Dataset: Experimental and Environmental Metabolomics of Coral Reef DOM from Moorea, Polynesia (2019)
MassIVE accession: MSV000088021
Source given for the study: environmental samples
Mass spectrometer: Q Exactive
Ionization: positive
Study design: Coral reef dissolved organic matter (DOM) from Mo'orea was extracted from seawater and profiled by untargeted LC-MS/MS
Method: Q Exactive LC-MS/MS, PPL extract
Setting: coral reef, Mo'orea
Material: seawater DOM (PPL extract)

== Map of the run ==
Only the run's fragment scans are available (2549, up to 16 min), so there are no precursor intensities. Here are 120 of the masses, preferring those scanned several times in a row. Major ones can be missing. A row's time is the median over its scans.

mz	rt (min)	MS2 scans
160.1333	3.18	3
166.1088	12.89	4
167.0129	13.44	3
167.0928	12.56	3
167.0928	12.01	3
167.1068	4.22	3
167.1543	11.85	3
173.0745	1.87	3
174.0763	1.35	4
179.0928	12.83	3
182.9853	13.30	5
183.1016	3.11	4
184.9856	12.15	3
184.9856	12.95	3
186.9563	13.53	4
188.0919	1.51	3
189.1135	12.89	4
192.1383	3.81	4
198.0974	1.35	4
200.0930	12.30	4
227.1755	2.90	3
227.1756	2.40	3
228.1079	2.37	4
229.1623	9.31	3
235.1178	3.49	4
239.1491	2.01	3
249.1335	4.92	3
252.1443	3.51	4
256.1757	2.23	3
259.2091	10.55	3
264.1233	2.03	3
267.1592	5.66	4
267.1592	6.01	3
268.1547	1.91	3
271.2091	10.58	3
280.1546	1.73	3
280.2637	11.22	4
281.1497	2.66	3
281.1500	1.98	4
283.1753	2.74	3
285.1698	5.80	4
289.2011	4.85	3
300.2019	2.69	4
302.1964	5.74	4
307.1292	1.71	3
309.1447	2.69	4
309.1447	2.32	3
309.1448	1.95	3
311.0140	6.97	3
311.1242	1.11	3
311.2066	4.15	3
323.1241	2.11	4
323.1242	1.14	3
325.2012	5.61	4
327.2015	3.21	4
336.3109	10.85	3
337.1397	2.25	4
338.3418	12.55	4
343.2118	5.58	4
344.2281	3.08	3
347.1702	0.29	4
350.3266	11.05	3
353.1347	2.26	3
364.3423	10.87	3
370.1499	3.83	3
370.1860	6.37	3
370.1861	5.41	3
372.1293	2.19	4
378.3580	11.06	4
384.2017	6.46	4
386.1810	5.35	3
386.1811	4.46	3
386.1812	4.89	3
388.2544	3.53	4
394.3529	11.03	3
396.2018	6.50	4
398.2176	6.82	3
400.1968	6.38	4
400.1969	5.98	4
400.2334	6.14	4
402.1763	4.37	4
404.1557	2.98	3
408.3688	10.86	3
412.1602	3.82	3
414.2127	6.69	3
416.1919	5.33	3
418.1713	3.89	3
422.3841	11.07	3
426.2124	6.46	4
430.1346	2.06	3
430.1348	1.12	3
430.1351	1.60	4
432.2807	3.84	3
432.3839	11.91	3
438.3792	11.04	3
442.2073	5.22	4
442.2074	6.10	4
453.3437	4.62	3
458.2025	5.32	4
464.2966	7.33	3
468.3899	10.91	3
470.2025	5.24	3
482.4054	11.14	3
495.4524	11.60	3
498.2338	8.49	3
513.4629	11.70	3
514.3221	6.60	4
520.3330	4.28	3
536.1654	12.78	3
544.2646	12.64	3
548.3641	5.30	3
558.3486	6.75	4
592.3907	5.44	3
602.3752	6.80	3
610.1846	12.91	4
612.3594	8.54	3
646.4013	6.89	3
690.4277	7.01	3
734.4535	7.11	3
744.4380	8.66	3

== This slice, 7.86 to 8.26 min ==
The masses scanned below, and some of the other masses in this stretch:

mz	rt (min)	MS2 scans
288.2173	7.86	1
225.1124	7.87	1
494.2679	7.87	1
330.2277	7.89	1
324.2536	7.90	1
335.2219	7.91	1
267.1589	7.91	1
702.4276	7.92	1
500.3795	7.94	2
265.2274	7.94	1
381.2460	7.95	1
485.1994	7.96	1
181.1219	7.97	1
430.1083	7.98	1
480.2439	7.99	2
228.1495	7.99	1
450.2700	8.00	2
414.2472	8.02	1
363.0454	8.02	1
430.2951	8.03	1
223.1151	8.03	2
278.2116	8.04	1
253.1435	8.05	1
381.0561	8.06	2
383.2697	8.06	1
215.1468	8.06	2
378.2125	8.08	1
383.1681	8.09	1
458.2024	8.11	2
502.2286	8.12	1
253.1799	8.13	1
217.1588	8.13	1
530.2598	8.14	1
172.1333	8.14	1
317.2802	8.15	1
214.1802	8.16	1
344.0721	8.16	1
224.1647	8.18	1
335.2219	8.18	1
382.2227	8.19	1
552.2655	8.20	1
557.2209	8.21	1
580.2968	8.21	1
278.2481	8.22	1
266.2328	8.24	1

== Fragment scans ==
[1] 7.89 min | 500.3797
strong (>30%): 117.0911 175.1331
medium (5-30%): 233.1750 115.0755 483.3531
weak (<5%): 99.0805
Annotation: Likely PPG (8), CC(O)COC(C)COC(C)COC(C)COC(C)COC(C)COC(C)COC(C)CO (C24H50O9, [M+NH4]+). Class: Organooxygen compounds.
Structure candidates for C24H50O9 [M+NH4]+, most likely first:
- PPG (8), CC(O)COC(C)COC(C)COC(C)COC(C)COC(C)COC(C)COC(C)CO, p=77%
- OCCCOCCCOCCCOCCCOCCCOCCCOCCCOCCCO, p=5%
- CC(O)COC(C)COC(C)COC(C)COCC(C)OCC(C)OCC(C)OCC(C)O, p=4%
- something else, p=14%
Peak assignments:
- 99.0805 C6H11O+
- 115.0755 C6H11O2+
- 117.0911 C6H13O2+
- 175.1331 C9H19O3+
- 233.1750 C12H25O4+
- 483.3531 C24H51O9+ (NH3 lost)

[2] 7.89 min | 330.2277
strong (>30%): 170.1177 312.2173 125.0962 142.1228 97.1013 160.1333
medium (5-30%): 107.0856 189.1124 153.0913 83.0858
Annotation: Composition C17H32NO5+; not identified further.
Peak assignments:
- 83.0858 C6H11+
- 97.1013 C7H13+
- 107.0856 C8H11+
- 125.0962 C8H13O+
- 142.1228 C8H16NO+
- 153.0913 C9H13O2+
- 160.1333 C8H18NO2+
- 170.1177 C9H16NO2+
- 189.1124 C9H17O4+
- 312.2173 C17H30NO4+ (H2O lost)

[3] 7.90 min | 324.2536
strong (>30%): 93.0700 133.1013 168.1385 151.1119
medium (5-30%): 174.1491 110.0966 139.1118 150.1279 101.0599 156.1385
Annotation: Composition C19H34NO3+; not identified further.
Peak assignments:
- 93.0700 C7H9+
- 101.0599 C5H9O2+
- 110.0966 C7H12N+
- 133.1013 C10H13+
- 139.1118 C9H15O+
- 150.1279 C10H16N+
- 151.1119 C10H15O+
- 156.1385 C9H18NO+
- 168.1385 C10H18NO+
- 174.1491 C9H20NO2+

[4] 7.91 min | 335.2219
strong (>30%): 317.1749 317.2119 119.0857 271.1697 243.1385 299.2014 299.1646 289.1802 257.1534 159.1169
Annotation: Composition C20H31O4+; not identified further.
Peak assignments:
- 119.0857 C9H11+
- 159.1169 C12H15+
- 257.1534 C17H21O2+
- 271.1697 C18H23O2+
- 289.1802 C18H25O3+ (C2H6O lost)
- 299.2014 C20H27O2+ (2 H2O lost)
- 317.2119 C20H29O3+ (H2O lost)

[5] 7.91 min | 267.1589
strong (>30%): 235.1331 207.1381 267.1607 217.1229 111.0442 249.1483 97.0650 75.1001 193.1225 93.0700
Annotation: Composition C15H23O4+; not identified further.
Peak assignments:
- 93.0700 C7H9+
- 97.0650 C6H9O+
- 111.0442 C6H7O2+
- 193.1225 C12H17O2+ (C3H6O2 lost)
- 207.1381 C13H19O2+ (C2H4O2 lost)
- 217.1229 C14H17O2+
- 235.1331 C14H19O3+ (CH4O lost)
- 249.1483 C15H21O3+ (H2O lost)
- 267.1607 precursor

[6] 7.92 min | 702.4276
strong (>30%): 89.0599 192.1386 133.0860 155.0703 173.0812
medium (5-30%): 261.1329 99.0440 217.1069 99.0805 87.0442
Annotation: Tentative composition C32H64NO15+.
Peak assignments:
- 87.0442 C4H7O2+
- 89.0599 C4H9O2+
- 99.0440 C5H7O2+
- 99.0805 C6H11O+
- 133.0860 C6H13O3+
- 155.0703 C8H11O3+
- 173.0812 C8H13O4+
- 192.1386 C12H18NO+
- 217.1069 C10H17O5+
- 261.1329 C12H21O6+

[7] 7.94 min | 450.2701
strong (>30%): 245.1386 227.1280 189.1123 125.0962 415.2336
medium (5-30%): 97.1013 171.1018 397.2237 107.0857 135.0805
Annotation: Tentative composition C21H40NO9+.
Peak assignments:
- 97.1013 C7H13+
- 107.0857 C8H11+
- 125.0962 C8H13O+
- 135.0805 C9H11O+
- 171.1018 C9H15O3+
- 189.1123 C9H17O4+
- 227.1280 C12H19O4+
- 245.1386 C12H21O5+
- 397.2237 C21H33O7+ (2 H2O + NH3 lost)
- 415.2336 C21H35O8+ (H2O + NH3 lost)

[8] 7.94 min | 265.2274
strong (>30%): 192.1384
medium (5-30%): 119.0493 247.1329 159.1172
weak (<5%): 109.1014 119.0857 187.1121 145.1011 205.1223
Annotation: Tentative composition C16H29N2O+. This spectrum alone may not be enough to confirm it.
Peak assignments:
- 109.1014 C8H13+
- 119.0493 C8H7O+
- 119.0857 C9H11+
- 145.1011 C11H13+
- 192.1384 C12H18NO+ (C4H11N lost)

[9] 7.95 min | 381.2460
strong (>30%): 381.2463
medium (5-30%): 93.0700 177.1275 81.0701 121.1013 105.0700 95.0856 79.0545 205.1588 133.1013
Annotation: Candidate ion formulas, none certain: C22H37O3S+ 0.56. Under C22H37O3S+: fragments: 205.1588 C14H21O+, 177.1275 C12H17O+, 133.1013 C10H13+, 121.1013 C9H13+, 105.0700 C8H9+, 95.0856 C7H11+, 93.0700 C7H9+, 81.0701 C6H9+, 79.0545 C6H7+.

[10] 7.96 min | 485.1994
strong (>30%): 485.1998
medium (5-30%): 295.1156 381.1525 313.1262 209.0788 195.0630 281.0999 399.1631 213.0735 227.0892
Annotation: Ion C21H34NaO11+, likely [M+Na]+ of C21H34O11; structure open. Class: Carboxylic acids and derivatives.
Structure candidates for C21H34O11 [M+Na]+, most likely first:
- COC(=O)CC(C)OC(=O)CC(C)OC(=O)CC(C)OC(=O)CC(C)OC(=O)CC(C)O (in silico), p=20%
- something else, p=80%
Peak assignments:
- 195.0630 C8H12NaO4+
- 209.0788 C9H14NaO4+
- 213.0735 C8H14NaO5+
- 227.0892 C9H16NaO5+
- 281.0999 C12H18NaO6+
- 295.1156 C13H20NaO6+
- 313.1262 C13H22NaO7+
- 381.1525 C17H26NaO8+
- 399.1631 C17H28NaO9+ (C4H6O2 lost)
- 485.1998 precursor

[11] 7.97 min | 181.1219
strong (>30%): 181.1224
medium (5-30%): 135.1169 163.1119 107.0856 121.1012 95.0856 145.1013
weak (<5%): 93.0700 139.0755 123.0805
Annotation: Putatively Dihydroactinidiolide (C11H16O2, [M+H]+): CC1(C)CCCC2(C)OC(=O)C=C12.
Peak assignments:
- 93.0700 C7H9+ (C4H8O2 lost)
- 95.0856 C7H11+ (C4H6O2 lost)
- 107.0856 C8H11+ (C3H6O2 lost)
- 121.1012 C9H13+ (C2H4O2 lost)
- 123.0805 C8H11O+ (C3H6O lost)
- 135.1169 C10H15+ (CH2O2 lost)
- 139.0755 C8H11O2+ (C3H6 lost)
- 145.1013 C11H13+ (2 H2O lost)
- 163.1119 C11H15O+ (H2O lost)
- 181.1224 precursor

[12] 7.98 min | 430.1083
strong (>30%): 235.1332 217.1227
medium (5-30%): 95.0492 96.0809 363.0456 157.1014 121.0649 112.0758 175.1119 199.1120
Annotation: Candidate ion formulas, none certain: C22H22Cl2N3O2+ 0.24. Fragments with one fitting formula: 157.1014 C12H13+, 121.0649 C8H9O+, 112.0758 C6H10NO+, 96.0809 C6H10N+, 95.0492 C6H7O+.

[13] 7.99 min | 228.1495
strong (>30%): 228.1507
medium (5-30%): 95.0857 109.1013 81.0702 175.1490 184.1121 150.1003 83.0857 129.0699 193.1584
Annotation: Tentative composition C14H18N3+.
Peak assignments:
- 81.0702 C6H9+
- 83.0857 C6H11+
- 95.0857 C7H11+
- 109.1013 C8H13+
- 129.0699 C10H9+ (C4H9N3 lost)
- 184.1121 C13H14N+ (CH4N2 lost)
- 228.1507 precursor

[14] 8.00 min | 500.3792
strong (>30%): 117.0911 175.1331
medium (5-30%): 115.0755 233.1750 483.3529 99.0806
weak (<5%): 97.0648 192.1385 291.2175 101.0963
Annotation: Likely PPG (8), CC(O)COC(C)COC(C)COC(C)COC(C)COC(C)COC(C)COC(C)CO (C24H50O9, [M+NH4]+).
Structure candidates for C24H50O9 [M+NH4]+, most likely first:
- PPG (8), CC(O)COC(C)COC(C)COC(C)COC(C)COC(C)COC(C)COC(C)CO, p=75%
- OCCCOCCCOCCCOCCCOCCCOCCCOCCCOCCCO, p=5%
- CC(O)COC(C)COC(C)COC(C)COCC(C)OCC(C)OCC(C)OCC(C)O, p=4%
- something else, p=16%
Peak assignments:
- 97.0648 C6H9O+
- 99.0806 C6H11O+
- 101.0963 C6H13O+
- 115.0755 C6H11O2+
- 117.0911 C6H13O2+
- 175.1331 C9H19O3+
- 192.1385 C12H18NO+
- 233.1750 C12H25O4+
- 483.3529 C24H51O9+ (NH3 lost)

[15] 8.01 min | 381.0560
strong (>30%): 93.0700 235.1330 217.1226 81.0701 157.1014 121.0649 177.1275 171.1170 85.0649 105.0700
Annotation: Fragments with one fitting formula: 171.1170 C13H15+, 157.1014 C12H13+, 121.0649 C8H9O+, 105.0700 C8H9+, 93.0700 C7H9+, 85.0649 C5H9O+, 81.0701 C6H9+.

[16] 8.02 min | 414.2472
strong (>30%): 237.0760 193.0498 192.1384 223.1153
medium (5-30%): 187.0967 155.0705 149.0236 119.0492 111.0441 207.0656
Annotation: Fragments with one fitting formula: 155.0705 C8H11O3+, 111.0441 C6H7O2+.

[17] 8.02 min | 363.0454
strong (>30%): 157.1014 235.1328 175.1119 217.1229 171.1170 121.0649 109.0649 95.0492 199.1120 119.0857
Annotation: Fragments with one fitting formula: 157.1014 C12H13+, 121.0649 C8H9O+, 119.0857 C9H11+, 109.0649 C7H9O+, 95.0492 C6H7O+.

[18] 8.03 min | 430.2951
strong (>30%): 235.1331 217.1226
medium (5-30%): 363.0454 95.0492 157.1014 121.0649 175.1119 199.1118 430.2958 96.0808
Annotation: Composition C26H40NO4+; not identified further. A better scan would help confirm this.
Peak assignments:
- 95.0492 C6H7O+
- 96.0808 C6H10N+
- 121.0649 C8H9O+
- 157.1014 C12H13+
- 175.1119 C12H15O+
- 199.1118 C14H15O+
- 217.1226 C14H17O2+
- 235.1331 C14H19O3+
- 430.2958 precursor

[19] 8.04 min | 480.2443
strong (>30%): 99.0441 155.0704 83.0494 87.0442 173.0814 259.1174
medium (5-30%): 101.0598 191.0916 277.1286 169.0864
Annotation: Comes out with scan 10, and together they fit one molecule, C21H34O11, as [M+Na]+ there and [M+NH4]+ here. So this ion is probably C21H38NO11+.
Peak assignments:
- 83.0494 C5H7O+
- 87.0442 C4H7O2+
- 99.0441 C5H7O2+
- 101.0598 C5H9O2+
- 155.0704 C8H11O3+
- 169.0864 C9H13O3+
- 173.0814 C8H13O4+
- 191.0916 C8H15O5+
- 259.1174 C12H19O6+
- 277.1286 C12H21O7+

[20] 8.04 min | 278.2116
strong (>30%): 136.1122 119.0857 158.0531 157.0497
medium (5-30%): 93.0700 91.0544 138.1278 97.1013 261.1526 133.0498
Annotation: Composition C17H28NO2+; not identified further.
Structure candidates for C17H27NO2 [M+H]+, most likely first:
- Stenine, CCC1C2CCCCN3CCC(C4C(C)C(=O)OC14)C23, p=29%
- something else, p=71%
Peak assignments:
- 91.0544 C7H7+
- 93.0700 C7H9+
- 97.1013 C7H13+
- 119.0857 C9H11+
- 136.1122 C9H14N+
- 138.1278 C9H16N+

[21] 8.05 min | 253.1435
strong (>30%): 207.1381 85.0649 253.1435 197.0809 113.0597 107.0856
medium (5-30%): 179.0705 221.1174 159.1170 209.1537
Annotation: Ion C14H21O4+, likely [M+H]+ of C14H20O4; structure open.
Peak assignments:
- 85.0649 C5H9O+
- 107.0856 C8H11+
- 113.0597 C6H9O2+
- 159.1170 C12H15+ (C2H6O4 lost)
- 179.0705 C10H11O3+ (C4H10O lost)
- 197.0809 C10H13O4+ (C4H8 lost)
- 207.1381 C13H19O2+ (CH2O2 lost)
- 209.1537 C13H21O2+ (CO2 lost)
- 221.1174 C13H17O3+ (CH4O lost)
- 253.1435 precursor

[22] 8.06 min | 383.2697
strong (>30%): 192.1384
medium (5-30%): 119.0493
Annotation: Composition C24H35N2O2+; not identified further. Class: Benzene and substituted derivatives.
Peak assignments:
- 119.0493 C8H7O+
- 192.1384 C12H18NO+

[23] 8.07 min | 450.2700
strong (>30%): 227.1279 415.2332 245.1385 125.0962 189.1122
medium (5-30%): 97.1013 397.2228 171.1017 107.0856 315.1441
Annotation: Tentative composition C21H40NO9+.
Peak assignments:
- 97.1013 C7H13+
- 107.0856 C8H11+
- 125.0962 C8H13O+
- 171.1017 C9H15O3+
- 189.1122 C9H17O4+
- 227.1279 C12H19O4+
- 245.1385 C12H21O5+
- 397.2228 C21H33O7+ (2 H2O + NH3 lost)
- 415.2332 C21H35O8+ (H2O + NH3 lost)

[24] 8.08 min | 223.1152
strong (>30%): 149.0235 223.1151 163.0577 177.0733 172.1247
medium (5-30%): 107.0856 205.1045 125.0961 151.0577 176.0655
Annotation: Composition C13H19OS+; not identified further. A better scan would help confirm this.
Peak assignments:
- 107.0856 C8H11+
- 125.0961 C8H13O+ (C5H6S lost)
- 151.0577 C9H11S+ (C4H8O lost)
- 163.0577 C10H11S+ (C3H8O lost)
- 172.1247 C13H16+•
- 176.0655 C11H12S+•
- 177.0733 C11H13S+ (C2H6O lost)
- 205.1045 C13H17S+ (H2O lost)
- 223.1151 precursor

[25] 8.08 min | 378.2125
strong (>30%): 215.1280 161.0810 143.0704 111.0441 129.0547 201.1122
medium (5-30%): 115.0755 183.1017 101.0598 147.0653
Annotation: Ion C17H32NO8+, likely [M+NH4]+ of C17H28O8; structure open. Class: Carboxylic acids and derivatives.
Structure candidates for C17H28O8 [M+NH4]+, most likely first:
- COC(=O)CCCCC(=O)OCCCCOC(=O)CCCCC(=O)O (in silico), p=7%
- O=C(O)CCCCCC(=O)OCCCCOC(=O)CCCCC(=O)O (in silico), p=4%
- something else, p=89%
Peak assignments:
- 101.0598 C5H9O2+
- 111.0441 C6H7O2+
- 115.0755 C6H11O2+
- 129.0547 C6H9O3+
- 143.0704 C7H11O3+
- 147.0653 C6H11O4+
- 161.0810 C7H13O4+
- 183.1017 C10H15O3+
- 201.1122 C10H17O4+
- 215.1280 C11H19O4+

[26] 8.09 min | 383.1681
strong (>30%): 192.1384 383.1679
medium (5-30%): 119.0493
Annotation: Elutes with scan 25, and together they fit one molecule, C17H28O8, as [M+NH4]+ there and [M+Na]+ here. So this ion is probably C17H28NaO8+.

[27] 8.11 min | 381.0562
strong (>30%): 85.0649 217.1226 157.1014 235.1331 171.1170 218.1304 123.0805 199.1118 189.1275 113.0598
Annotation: Candidate ion formulas, none certain: C15H18BrN4O3+ 0.28. Fragments with one fitting formula: 171.1170 C13H15+, 157.1014 C12H13+, 123.0805 C8H11O+, 113.0598 C6H9O2+, 85.0649 C5H9O+.

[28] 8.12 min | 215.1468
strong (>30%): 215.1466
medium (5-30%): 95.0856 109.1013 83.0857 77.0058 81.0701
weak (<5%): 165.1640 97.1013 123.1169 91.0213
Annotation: Ion C12H23OS+, likely [M+H]+ of C12H22OS; structure open.
Peak assignments:
- 77.0058 C2H5OS+
- 81.0701 C6H9+
- 83.0857 C6H11+
- 91.0213 C3H7OS+
- 95.0856 C7H11+
- 97.1013 C7H13+
- 109.1013 C8H13+
- 123.1169 C9H15+ (C3H8OS lost)
- 165.1640 C12H21+ (H2OS lost)
- 215.1466 precursor

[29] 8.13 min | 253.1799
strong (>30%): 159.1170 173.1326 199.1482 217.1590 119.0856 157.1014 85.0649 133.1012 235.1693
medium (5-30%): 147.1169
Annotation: Ion C15H25O3+, likely [M+H]+ of C15H24O3; structure open.
Peak assignments:
- 85.0649 C5H9O+
- 119.0856 C9H11+
- 133.1012 C10H13+
- 147.1169 C11H15+
- 157.1014 C12H13+
- 159.1170 C12H15+
- 173.1326 C13H17+
- 199.1482 C15H19+ (3 H2O lost)
- 217.1590 C15H21O+ (2 H2O lost)
- 235.1693 C15H23O2+ (H2O lost)

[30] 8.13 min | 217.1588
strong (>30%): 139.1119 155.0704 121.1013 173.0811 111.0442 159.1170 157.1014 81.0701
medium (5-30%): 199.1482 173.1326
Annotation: Comes out with scan 29, and together they fit one molecule, C15H24O3, as [M+H]+ there and [M+H-2H2O]+ here. The ion is then C15H21O+.
Peak assignments:
- 81.0701 C6H9+
- 121.1013 C9H13+ (C6H8O lost)
- 139.1119 C9H15O+ (C6H6 lost)
- 157.1014 C12H13+ (C3H8O lost)
- 159.1170 C12H15+ (C3H6O lost)
- 173.1326 C13H17+ (C2H4O lost)
- 199.1482 C15H19+ (H2O lost)

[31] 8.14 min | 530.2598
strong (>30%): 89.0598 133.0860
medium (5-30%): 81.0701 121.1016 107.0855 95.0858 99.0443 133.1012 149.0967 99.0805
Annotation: Ion C25H40NO11+, likely [M+NH4]+ of C25H36O11; structure open.
Peak assignments:
- 81.0701 C6H9+
- 89.0598 C4H9O2+
- 95.0858 C7H11+
- 99.0443 C5H7O2+
- 99.0805 C6H11O+
- 107.0855 C8H11+
- 121.1016 C9H13+
- 133.0860 C6H13O3+
- 133.1012 C10H13+
- 149.0967 C10H13O+

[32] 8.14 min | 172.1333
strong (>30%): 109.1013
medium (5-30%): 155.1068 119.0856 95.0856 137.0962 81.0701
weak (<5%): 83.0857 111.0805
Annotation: Composition C9H18NO2+; not identified further.
Peak assignments:
- 81.0701 C6H9+ (C3H9NO2 lost)
- 83.0857 C6H11+ (C3H7NO2 lost)
- 95.0856 C7H11+ (C2H7NO2 lost)
- 109.1013 C8H13+ (CH5NO2 lost)
- 111.0805 C7H11O+ (C2H7NO lost)
- 119.0856 C9H11+ (2 H2O + NH3 lost)
- 137.0962 C9H13O+ (H2O + NH3 lost)
- 155.1068 C9H15O2+ (NH3 lost)

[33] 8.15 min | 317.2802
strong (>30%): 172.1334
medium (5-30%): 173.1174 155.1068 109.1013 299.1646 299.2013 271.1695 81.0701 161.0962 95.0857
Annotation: Tentative composition C17H37N2O3+. This ion alone may not settle the call.
Peak assignments:
- 81.0701 C6H9+
- 95.0857 C7H11+
- 109.1013 C8H13+
- 155.1068 C9H15O2+
- 161.0962 C11H13O+
- 172.1334 C9H18NO2+
- 173.1174 C9H17O3+

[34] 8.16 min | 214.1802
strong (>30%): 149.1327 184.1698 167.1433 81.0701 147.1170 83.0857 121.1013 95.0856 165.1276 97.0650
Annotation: Composition C12H24NO2+; not identified further.
Peak assignments:
- 81.0701 C6H9+
- 83.0857 C6H11+
- 95.0856 C7H11+
- 97.0650 C6H9O+
- 121.1013 C9H13+
- 147.1170 C11H15+
- 149.1327 C11H17+
- 165.1276 C11H17O+
- 167.1433 C11H19O+ (CH5NO lost)
- 184.1698 C11H22NO+ (CH2O lost)

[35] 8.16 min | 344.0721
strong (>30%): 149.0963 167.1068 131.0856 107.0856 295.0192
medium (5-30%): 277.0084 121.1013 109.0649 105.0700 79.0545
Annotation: Candidate ion formulas, none certain: C15H19ClNO4S+ 0.16. Fragments with one fitting formula: 131.0856 C10H11+, 121.1013 C9H13+, 109.0649 C7H9O+, 107.0856 C8H11+, 105.0700 C8H9+, 79.0545 C6H7+.

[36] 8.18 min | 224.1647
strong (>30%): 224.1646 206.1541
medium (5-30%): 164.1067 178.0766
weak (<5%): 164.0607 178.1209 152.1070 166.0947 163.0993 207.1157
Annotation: Composition C13H22NO2+; not identified further.
Peak assignments:
- 152.1070 C9H14NO+ (C4H8O lost)
- 164.1067 C10H14NO+ (C3H8O lost)
- 206.1541 C13H20NO+ (H2O lost)
- 224.1646 precursor

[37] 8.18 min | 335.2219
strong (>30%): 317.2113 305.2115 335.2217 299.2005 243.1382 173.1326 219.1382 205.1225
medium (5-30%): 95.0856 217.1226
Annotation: Composition C20H31O4+; not identified further.
Peak assignments:
- 95.0856 C7H11+
- 173.1326 C13H17+
- 205.1225 C13H17O2+
- 217.1226 C14H17O2+
- 219.1382 C14H19O2+
- 299.2005 C20H27O2+ (2 H2O lost)
- 305.2115 C19H29O3+ (CH2O lost)
- 317.2113 C20H29O3+ (H2O lost)
- 335.2217 precursor

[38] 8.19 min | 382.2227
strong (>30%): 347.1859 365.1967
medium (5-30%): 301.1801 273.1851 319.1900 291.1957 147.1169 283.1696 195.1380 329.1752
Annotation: Ion C20H32NO6+, likely [M+NH4]+ of C20H28O6; structure open.
Peak assignments:
- 147.1169 C11H15+
- 195.1380 C12H19O2+
- 273.1851 C18H25O2+
- 283.1696 C19H23O2+
- 291.1957 C18H27O3+ (C2H5NO3 lost)
- 301.1801 C19H25O3+
- 319.1900 C19H27O4+ (CH5NO2 lost)
- 329.1752 C20H25O4+ (2 H2O + NH3 lost)
- 347.1859 C20H27O5+ (H2O + NH3 lost)
- 365.1967 C20H29O6+ (NH3 lost)

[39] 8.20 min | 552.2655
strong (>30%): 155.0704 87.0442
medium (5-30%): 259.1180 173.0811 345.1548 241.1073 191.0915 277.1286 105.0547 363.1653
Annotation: Likely CC(O)CC(=O)OC(C)CC(=O)OC(C)CC(=O)OC(C)CC(=O)OC(C)CC(=O)OC(C)CC(=O)O (C24H38O13, [M+NH4]+). Class: Carboxylic acids and derivatives.
Structure candidates for C24H38O13 [M+NH4]+, most likely first:
- CC(O)CC(=O)OC(C)CC(=O)OC(C)CC(=O)OC(C)CC(=O)OC(C)CC(=O)OC(C)CC(=O)O, p=76%
- something else, p=24%
Peak assignments:
- 87.0442 C4H7O2+
- 105.0547 C4H9O3+
- 155.0704 C8H11O3+
- 173.0811 C8H13O4+
- 191.0915 C8H15O5+
- 241.1073 C12H17O5+
- 259.1180 C12H19O6+
- 277.1286 C12H21O7+
- 345.1548 C16H25O8+
- 363.1653 C16H27O9+

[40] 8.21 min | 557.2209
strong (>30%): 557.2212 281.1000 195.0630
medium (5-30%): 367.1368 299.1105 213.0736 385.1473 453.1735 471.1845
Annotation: Elutes with scan 39, and the two masses fit one molecule, C24H38O13, as [M+NH4]+ there and [M+Na]+ here. Likely CC(O)CC(=O)OC(C)CC(=O)OC(C)CC(=O)OC(C)CC(=O)OC(C)CC(=O)OC(C)CC(=O)O (C24H38O13, [M+Na]+). Class: Carboxylic acids and derivatives.
Structure candidates for C24H38O13 [M+Na]+, most likely first:
- CC(O)CC(=O)OC(C)CC(=O)OC(C)CC(=O)OC(C)CC(=O)OC(C)CC(=O)OC(C)CC(=O)O, p=79%
- something else, p=21%
Peak assignments:
- 195.0630 C8H12NaO4+
- 213.0736 C8H14NaO5+
- 281.1000 C12H18NaO6+
- 299.1105 C12H20NaO7+
- 367.1368 C16H24NaO8+
- 385.1473 C16H26NaO9+
- 453.1735 C20H30NaO10+
- 471.1845 C20H32NaO11+ (C4H6O2 lost)
- 557.2212 precursor

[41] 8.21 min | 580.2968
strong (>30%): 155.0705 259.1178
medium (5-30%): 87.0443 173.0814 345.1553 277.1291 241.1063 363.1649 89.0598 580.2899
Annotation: Ion C26H46NO13+, likely [M+NH4]+ of C26H42O13; structure open. Class: Carboxylic acids and derivatives.
Structure candidates for C26H42O13 [M+NH4]+, most likely first:
- CCOC(=O)CC(C)OC(=O)CC(C)OC(=O)CC(C)OC(=O)CC(C)OC(=O)CC(C)OC(=O)CC(C)O (in silico), p=13%
- something else, p=87%
Peak assignments:
- 87.0443 C4H7O2+
- 89.0598 C4H9O2+
- 155.0705 C8H11O3+
- 173.0814 C8H13O4+
- 259.1178 C12H19O6+
- 277.1291 C12H21O7+
- 345.1553 C16H25O8+
- 363.1649 C16H27O9+

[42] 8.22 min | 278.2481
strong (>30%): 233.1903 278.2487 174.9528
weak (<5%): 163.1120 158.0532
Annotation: Composition C18H32NO+; not identified further. A better scan would help confirm this.
Peak assignments:
- 163.1120 C11H15O+
- 233.1903 C16H25O+ (C2H7N lost)
- 278.2487 precursor

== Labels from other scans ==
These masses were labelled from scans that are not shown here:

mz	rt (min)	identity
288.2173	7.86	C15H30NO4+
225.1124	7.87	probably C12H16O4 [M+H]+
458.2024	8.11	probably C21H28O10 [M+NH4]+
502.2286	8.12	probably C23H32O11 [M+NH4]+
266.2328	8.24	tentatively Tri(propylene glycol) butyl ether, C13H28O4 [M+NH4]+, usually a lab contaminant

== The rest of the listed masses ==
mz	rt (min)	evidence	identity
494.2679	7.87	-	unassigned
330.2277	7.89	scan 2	C17H32NO5+
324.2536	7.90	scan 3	C19H34NO3+
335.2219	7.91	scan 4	C20H31O4+
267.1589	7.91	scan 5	C15H23O4+
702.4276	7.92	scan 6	tentatively C32H64NO15+
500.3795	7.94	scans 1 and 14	likely PPG (8), C24H50O9 [M+NH4]+, usually a lab contaminant
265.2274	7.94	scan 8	tentatively C16H29N2O+
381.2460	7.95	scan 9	unassigned
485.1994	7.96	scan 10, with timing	probably [M+Na]+ of the molecule that gives 480.2439 (C21H34O11)
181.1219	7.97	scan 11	putatively Dihydroactinidiolide, C11H16O2 [M+H]+
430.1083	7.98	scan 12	unassigned
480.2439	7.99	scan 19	probably C21H34O11 [M+NH4]+
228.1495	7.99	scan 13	tentatively C14H18N3+
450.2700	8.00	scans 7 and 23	tentatively C21H40NO9+
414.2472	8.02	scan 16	unassigned
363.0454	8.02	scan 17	unassigned
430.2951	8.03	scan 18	probably C26H40NO4+
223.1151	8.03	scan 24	probably C13H19OS+
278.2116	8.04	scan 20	C17H28NO2+
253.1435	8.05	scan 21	probably C14H20O4 [M+H]+
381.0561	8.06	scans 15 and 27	unassigned
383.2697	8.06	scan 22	C24H35N2O2+
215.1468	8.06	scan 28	probably C12H22OS [M+H]+
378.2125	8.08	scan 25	probably C17H28O8 [M+NH4]+
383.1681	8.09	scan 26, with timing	probably [M+Na]+ of the molecule that gives 378.2125 (C17H28O8)
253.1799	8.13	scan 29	probably C15H24O3 [M+H]+
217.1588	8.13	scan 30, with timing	probably [M+H-2H2O]+ of the molecule that gives 253.1799 (C15H24O3)
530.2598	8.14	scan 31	probably C25H36O11 [M+NH4]+
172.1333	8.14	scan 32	C9H18NO2+
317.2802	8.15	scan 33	tentatively C17H37N2O3+
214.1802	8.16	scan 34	C12H24NO2+
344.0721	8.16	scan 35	unassigned
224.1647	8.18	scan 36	C13H22NO2+
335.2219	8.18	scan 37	C20H31O4+
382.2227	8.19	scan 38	probably C20H28O6 [M+NH4]+
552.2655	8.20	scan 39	likely CC(O)CC(=O)OC(C)CC(=O)OC(C)CC(=O)OC(C)CC(=O)OC(C)CC(=O)OC(C)CC(=O)O, C24H38O13 [M+NH4]+, usually a lab contaminant
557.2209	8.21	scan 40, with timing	probably [M+Na]+ of the molecule that gives 552.2655 (C24H38O13), usually a lab contaminant
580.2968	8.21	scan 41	probably C26H42O13 [M+NH4]+
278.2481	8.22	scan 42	probably C18H32NO+

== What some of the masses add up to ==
- At 7.99 min, 2 masses probably come from one molecule, C21H34O11: 480.2439 [M+NH4]+ and 485.1994 [M+Na]+.
- At 8.08 min, 2 masses probably come from one molecule, C17H28O8: 378.2125 [M+NH4]+ and 383.1681 [M+Na]+.
- At 8.13 min, 2 masses probably come from one molecule, C15H24O3: 253.1799 [M+H]+ and 217.1588 [M+H-2H2O]+.
- At 8.20 min, 2 masses probably come from one molecule, likely CC(O)CC(=O)OC(C)CC(=O)OC(C)CC(=O)OC(C)CC(=O)OC(C)CC(=O)OC(C)CC(=O)O (C24H38O13), usually a lab contaminant: 552.2655 [M+NH4]+ and 557.2209 [M+Na]+.